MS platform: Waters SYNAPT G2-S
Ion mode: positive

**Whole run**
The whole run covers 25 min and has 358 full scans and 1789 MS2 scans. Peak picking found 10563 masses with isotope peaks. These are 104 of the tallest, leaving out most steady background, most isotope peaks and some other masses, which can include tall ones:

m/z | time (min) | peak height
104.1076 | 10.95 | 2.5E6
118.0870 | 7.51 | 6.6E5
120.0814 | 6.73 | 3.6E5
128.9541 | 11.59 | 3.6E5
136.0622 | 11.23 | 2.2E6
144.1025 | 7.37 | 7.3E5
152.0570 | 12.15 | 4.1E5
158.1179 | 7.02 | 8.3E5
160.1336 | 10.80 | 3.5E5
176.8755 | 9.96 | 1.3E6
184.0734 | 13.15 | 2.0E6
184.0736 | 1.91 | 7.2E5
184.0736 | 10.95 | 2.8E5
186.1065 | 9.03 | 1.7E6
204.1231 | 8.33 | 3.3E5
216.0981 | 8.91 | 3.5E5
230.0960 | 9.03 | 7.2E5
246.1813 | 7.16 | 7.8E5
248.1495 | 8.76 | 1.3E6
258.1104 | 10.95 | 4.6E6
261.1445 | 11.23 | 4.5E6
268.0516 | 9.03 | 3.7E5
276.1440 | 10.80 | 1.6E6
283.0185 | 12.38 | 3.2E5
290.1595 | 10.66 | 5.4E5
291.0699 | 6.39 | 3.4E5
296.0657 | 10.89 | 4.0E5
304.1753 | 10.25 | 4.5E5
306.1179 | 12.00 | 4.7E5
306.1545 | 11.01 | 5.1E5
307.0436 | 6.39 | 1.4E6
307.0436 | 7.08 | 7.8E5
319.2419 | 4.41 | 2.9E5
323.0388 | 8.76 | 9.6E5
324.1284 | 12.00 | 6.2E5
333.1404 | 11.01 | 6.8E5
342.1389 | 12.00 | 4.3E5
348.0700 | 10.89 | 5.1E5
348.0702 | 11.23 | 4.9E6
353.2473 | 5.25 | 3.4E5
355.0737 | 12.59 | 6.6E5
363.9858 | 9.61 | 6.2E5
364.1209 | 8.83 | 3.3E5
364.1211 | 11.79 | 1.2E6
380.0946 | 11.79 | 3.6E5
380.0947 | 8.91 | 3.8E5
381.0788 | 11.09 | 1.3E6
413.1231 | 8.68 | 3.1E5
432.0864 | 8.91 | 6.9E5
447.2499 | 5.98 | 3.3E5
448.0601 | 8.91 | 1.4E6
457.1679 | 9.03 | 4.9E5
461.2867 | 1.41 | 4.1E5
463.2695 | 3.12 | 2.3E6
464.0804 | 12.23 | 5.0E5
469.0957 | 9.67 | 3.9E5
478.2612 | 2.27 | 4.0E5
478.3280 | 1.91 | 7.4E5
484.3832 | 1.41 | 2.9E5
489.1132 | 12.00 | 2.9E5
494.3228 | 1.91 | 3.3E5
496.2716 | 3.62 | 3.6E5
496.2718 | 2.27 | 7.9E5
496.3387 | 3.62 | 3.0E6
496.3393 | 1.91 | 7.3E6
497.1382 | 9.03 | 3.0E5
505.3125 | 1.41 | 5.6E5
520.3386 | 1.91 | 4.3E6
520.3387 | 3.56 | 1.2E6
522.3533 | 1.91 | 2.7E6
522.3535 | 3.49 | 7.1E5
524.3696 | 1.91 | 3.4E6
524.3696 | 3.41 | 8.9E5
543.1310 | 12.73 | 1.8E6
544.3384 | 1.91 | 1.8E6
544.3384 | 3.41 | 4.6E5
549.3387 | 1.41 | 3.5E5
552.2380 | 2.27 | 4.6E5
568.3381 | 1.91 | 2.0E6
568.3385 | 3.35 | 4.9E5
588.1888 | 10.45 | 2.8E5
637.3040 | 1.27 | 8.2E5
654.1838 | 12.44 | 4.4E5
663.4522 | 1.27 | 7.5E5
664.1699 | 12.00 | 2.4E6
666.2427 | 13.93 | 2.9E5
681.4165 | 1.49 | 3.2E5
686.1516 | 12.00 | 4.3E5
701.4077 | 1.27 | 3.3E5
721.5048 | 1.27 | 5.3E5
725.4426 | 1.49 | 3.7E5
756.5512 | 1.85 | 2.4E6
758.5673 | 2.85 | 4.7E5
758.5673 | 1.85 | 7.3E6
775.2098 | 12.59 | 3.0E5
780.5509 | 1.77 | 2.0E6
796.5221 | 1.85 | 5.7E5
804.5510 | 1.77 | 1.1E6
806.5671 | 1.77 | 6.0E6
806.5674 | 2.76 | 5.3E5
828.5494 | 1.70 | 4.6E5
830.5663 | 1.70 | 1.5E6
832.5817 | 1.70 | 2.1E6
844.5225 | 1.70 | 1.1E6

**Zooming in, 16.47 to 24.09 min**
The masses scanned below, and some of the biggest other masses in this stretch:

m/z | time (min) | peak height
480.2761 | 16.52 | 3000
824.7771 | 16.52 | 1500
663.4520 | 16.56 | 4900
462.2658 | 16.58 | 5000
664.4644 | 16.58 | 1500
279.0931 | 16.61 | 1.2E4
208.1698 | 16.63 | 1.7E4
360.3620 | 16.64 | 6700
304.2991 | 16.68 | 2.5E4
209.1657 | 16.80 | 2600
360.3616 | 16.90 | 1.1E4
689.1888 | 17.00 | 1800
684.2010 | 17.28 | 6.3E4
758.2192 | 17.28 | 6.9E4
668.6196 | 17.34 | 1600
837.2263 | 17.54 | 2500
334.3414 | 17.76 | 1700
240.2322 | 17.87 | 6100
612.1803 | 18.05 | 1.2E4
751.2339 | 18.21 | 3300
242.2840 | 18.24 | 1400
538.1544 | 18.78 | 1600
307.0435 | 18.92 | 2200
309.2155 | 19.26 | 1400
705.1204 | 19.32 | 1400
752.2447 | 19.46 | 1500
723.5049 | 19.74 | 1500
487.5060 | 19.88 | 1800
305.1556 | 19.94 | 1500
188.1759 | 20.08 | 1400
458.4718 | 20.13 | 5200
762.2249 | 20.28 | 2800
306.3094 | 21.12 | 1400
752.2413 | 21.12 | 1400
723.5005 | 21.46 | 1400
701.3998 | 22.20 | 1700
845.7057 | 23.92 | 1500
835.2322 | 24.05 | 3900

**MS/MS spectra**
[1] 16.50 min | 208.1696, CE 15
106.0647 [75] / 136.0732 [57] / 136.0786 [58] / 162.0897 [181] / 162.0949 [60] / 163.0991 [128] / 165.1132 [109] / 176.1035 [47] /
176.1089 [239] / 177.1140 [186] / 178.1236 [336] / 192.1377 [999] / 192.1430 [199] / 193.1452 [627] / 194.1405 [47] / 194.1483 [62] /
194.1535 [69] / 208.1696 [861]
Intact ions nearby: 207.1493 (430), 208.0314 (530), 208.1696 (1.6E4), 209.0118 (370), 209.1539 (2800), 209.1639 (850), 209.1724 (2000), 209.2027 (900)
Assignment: Ion formula probably C13H22NO+. Another ion of the same compound would help confirm this.

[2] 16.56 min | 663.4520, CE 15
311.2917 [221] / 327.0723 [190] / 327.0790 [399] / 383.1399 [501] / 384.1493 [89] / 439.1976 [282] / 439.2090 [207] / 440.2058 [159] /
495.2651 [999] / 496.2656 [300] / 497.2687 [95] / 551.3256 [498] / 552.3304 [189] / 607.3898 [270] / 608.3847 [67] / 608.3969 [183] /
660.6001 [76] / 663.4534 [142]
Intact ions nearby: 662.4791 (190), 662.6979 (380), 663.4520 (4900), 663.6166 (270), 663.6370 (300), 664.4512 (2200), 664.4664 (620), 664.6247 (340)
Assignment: The ion is C42H64O4P+. A better scan would help confirm this.

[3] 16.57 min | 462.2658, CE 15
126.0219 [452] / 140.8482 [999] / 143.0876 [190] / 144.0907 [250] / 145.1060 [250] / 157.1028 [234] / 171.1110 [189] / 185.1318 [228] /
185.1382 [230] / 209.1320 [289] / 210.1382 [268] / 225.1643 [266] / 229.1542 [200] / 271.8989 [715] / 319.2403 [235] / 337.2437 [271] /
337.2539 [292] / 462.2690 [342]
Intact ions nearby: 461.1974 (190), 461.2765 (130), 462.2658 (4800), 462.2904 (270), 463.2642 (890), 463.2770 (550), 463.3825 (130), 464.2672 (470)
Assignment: Ion formula probably C26H40NO4S+. A better scan would help confirm this.

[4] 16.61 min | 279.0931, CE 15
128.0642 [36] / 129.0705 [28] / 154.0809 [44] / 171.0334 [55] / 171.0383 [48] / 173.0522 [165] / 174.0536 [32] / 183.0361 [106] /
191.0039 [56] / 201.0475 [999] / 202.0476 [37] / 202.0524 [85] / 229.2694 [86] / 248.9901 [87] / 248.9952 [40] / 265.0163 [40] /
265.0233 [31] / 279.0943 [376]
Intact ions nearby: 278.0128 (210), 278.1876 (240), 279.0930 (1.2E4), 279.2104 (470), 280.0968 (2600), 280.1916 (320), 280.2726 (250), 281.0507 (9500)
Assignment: [M+H]+ of C18H15OP; best candidate, uncertain: Triphenylphosphine oxide, O=P(c1ccccc1)(c1ccccc1)c1ccccc1. Estimated probability 0.69. Class: Benzene and substituted derivatives. A better scan would help confirm this.
Structure candidates for C18H15OP [M+H]+, most likely first: Triphenylphosphine oxide, O=P(c1ccccc1)(c1ccccc1)c1ccccc1: 0.69 | something else: 0.31
Peak formulas, by exact mass: 201.0475 = C12H10OP+ | 279.0943 = precursor

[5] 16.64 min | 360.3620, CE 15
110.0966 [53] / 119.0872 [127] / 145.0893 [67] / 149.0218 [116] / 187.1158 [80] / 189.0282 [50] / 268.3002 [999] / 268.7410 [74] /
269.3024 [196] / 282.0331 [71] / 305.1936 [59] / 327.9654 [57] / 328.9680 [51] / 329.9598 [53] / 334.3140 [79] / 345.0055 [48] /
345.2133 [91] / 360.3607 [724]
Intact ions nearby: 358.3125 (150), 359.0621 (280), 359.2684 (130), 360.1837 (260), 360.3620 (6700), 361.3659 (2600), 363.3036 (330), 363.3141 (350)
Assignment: By mass alone: 110.0966 C7H12N+. Tentative formulas, best first: C25H46N+, score 0.13. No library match.

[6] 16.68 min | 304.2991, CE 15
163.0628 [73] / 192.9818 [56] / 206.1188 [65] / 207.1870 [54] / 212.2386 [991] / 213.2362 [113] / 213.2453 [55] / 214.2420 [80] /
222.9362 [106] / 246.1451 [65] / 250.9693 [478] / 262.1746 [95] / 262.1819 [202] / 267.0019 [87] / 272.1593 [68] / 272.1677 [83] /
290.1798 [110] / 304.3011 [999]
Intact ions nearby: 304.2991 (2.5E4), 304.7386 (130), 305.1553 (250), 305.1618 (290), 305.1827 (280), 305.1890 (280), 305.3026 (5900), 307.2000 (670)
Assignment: [M]+ of C21H38N; a weak lead is Benzododecinium, CCCCCCCCCCCC[N+](C)(C)Cc1ccccc1 or something close to it.

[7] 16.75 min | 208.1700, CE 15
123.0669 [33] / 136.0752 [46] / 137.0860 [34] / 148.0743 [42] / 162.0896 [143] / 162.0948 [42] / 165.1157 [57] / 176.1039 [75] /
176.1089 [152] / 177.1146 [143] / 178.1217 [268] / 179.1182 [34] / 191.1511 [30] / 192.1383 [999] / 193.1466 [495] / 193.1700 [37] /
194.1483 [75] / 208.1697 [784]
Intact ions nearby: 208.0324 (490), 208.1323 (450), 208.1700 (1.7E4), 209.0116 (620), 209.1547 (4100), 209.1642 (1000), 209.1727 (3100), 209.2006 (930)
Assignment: Tentative formulas, best first: C13H22NO+, score 0.28. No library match.

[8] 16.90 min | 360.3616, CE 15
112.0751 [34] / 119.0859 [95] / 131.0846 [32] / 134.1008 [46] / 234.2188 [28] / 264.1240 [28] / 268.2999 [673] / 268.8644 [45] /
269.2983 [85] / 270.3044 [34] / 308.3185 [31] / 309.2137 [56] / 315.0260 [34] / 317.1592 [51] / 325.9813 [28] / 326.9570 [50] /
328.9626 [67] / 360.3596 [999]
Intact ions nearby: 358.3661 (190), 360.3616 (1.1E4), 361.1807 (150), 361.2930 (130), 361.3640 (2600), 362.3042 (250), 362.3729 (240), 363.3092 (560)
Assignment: [M]+ of C25H46N; a weak lead is Cetalkonium, CCCCCCCCCCCCCCCC[N+](C)(C)Cc1ccccc1 or something close to it. Estimated probability 0.56.
Peak formulas, by exact mass: 119.0859 = C9H11+ | 268.2999 = C18H38N+ | 360.3596 = precursor

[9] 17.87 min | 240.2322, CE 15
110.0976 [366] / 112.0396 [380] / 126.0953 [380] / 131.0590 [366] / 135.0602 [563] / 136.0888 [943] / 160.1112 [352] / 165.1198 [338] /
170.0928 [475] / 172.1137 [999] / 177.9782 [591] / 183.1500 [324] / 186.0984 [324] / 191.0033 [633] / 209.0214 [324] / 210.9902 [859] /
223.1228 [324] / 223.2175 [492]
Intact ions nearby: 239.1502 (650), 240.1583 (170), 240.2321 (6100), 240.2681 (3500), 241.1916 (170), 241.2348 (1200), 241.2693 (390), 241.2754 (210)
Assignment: No confident formula. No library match.

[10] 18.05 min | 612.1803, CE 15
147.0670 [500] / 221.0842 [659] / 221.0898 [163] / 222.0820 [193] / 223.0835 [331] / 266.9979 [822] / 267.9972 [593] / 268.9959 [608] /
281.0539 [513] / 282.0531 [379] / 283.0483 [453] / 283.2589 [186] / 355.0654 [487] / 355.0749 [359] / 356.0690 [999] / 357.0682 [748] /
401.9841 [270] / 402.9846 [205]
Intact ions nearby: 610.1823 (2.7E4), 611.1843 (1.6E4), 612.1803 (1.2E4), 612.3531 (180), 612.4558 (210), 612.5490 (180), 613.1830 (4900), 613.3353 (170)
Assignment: Reads as siloxane background ion. A better scan would help confirm this. Estimated probability 0.93.

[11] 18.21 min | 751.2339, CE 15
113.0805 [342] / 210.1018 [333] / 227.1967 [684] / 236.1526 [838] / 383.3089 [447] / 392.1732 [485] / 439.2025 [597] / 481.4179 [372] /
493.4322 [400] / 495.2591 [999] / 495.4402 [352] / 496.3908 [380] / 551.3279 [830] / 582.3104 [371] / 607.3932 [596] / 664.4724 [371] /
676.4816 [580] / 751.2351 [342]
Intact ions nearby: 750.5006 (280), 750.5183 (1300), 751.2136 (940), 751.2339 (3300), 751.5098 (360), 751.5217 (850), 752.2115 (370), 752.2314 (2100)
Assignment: No confident formula. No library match. The spectrum may be mixed.

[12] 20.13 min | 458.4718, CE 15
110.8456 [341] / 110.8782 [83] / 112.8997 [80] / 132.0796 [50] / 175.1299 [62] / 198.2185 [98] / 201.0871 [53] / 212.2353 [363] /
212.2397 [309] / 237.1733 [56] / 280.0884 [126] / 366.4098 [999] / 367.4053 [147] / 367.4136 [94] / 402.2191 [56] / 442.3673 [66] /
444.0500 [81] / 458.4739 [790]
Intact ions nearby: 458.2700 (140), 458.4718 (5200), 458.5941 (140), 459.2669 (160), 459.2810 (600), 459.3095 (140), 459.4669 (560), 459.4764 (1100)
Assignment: C32H60N+; most likely C32H60N as [M]+. No structure assigned.

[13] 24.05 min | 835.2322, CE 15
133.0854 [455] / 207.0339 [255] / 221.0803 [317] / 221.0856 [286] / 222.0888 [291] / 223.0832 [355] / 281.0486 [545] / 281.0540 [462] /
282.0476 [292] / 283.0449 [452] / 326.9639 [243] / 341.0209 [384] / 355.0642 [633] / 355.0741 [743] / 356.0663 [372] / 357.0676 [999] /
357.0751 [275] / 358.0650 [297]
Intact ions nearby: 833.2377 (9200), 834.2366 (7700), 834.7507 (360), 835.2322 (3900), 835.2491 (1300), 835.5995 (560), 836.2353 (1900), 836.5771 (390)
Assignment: Reads as siloxane background ion. Estimated probability 0.95. The spectrum may be mixed.

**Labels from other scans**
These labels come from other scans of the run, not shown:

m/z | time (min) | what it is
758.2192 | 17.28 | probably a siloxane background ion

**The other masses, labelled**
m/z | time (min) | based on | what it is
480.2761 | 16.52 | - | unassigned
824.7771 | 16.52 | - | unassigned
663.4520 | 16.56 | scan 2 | probably C42H64O4P+
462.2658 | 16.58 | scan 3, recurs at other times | tentatively C26H40NO4S+ (perhaps background, or a peak's tail)
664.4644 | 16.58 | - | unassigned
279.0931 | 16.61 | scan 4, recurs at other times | tentatively Triphenylphosphine oxide, C18H15OP [M+H]+, usually a lab contaminant (perhaps background, or a peak's tail)
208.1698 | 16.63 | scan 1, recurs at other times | tentatively C13H22NO+ (perhaps background, or a peak's tail)
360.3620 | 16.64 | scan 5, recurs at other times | unassigned (perhaps background, or a peak's tail)
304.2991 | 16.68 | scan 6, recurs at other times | tentatively Benzododecinium or an isomer, C21H38N [M]+, usually a lab contaminant (perhaps background, or a peak's tail)
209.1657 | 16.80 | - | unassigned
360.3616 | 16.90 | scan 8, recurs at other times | tentatively Cetalkonium or an isomer, C25H46N [M]+, usually a lab contaminant (perhaps background, or a peak's tail)
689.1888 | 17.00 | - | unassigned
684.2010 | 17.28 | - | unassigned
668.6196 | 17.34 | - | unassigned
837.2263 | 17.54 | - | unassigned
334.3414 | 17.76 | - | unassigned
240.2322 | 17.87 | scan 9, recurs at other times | unassigned (perhaps background, or a peak's tail)
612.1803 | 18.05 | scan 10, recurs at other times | probably a siloxane background ion (perhaps background, or a peak's tail)
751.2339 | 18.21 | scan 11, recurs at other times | unassigned (perhaps background, or a peak's tail)
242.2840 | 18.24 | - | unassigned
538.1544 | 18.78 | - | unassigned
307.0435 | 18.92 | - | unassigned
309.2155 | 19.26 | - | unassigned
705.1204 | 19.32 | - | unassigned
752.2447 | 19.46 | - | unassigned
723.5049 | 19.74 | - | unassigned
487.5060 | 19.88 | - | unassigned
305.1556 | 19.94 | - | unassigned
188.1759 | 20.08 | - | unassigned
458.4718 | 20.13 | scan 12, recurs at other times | probably C32H60N [M]+ (perhaps background, or a peak's tail)
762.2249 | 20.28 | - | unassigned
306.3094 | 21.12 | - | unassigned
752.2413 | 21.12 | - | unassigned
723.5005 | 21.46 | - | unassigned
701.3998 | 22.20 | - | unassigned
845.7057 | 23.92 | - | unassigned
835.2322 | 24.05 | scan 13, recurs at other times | probably a siloxane background ion (perhaps background, or a peak's tail)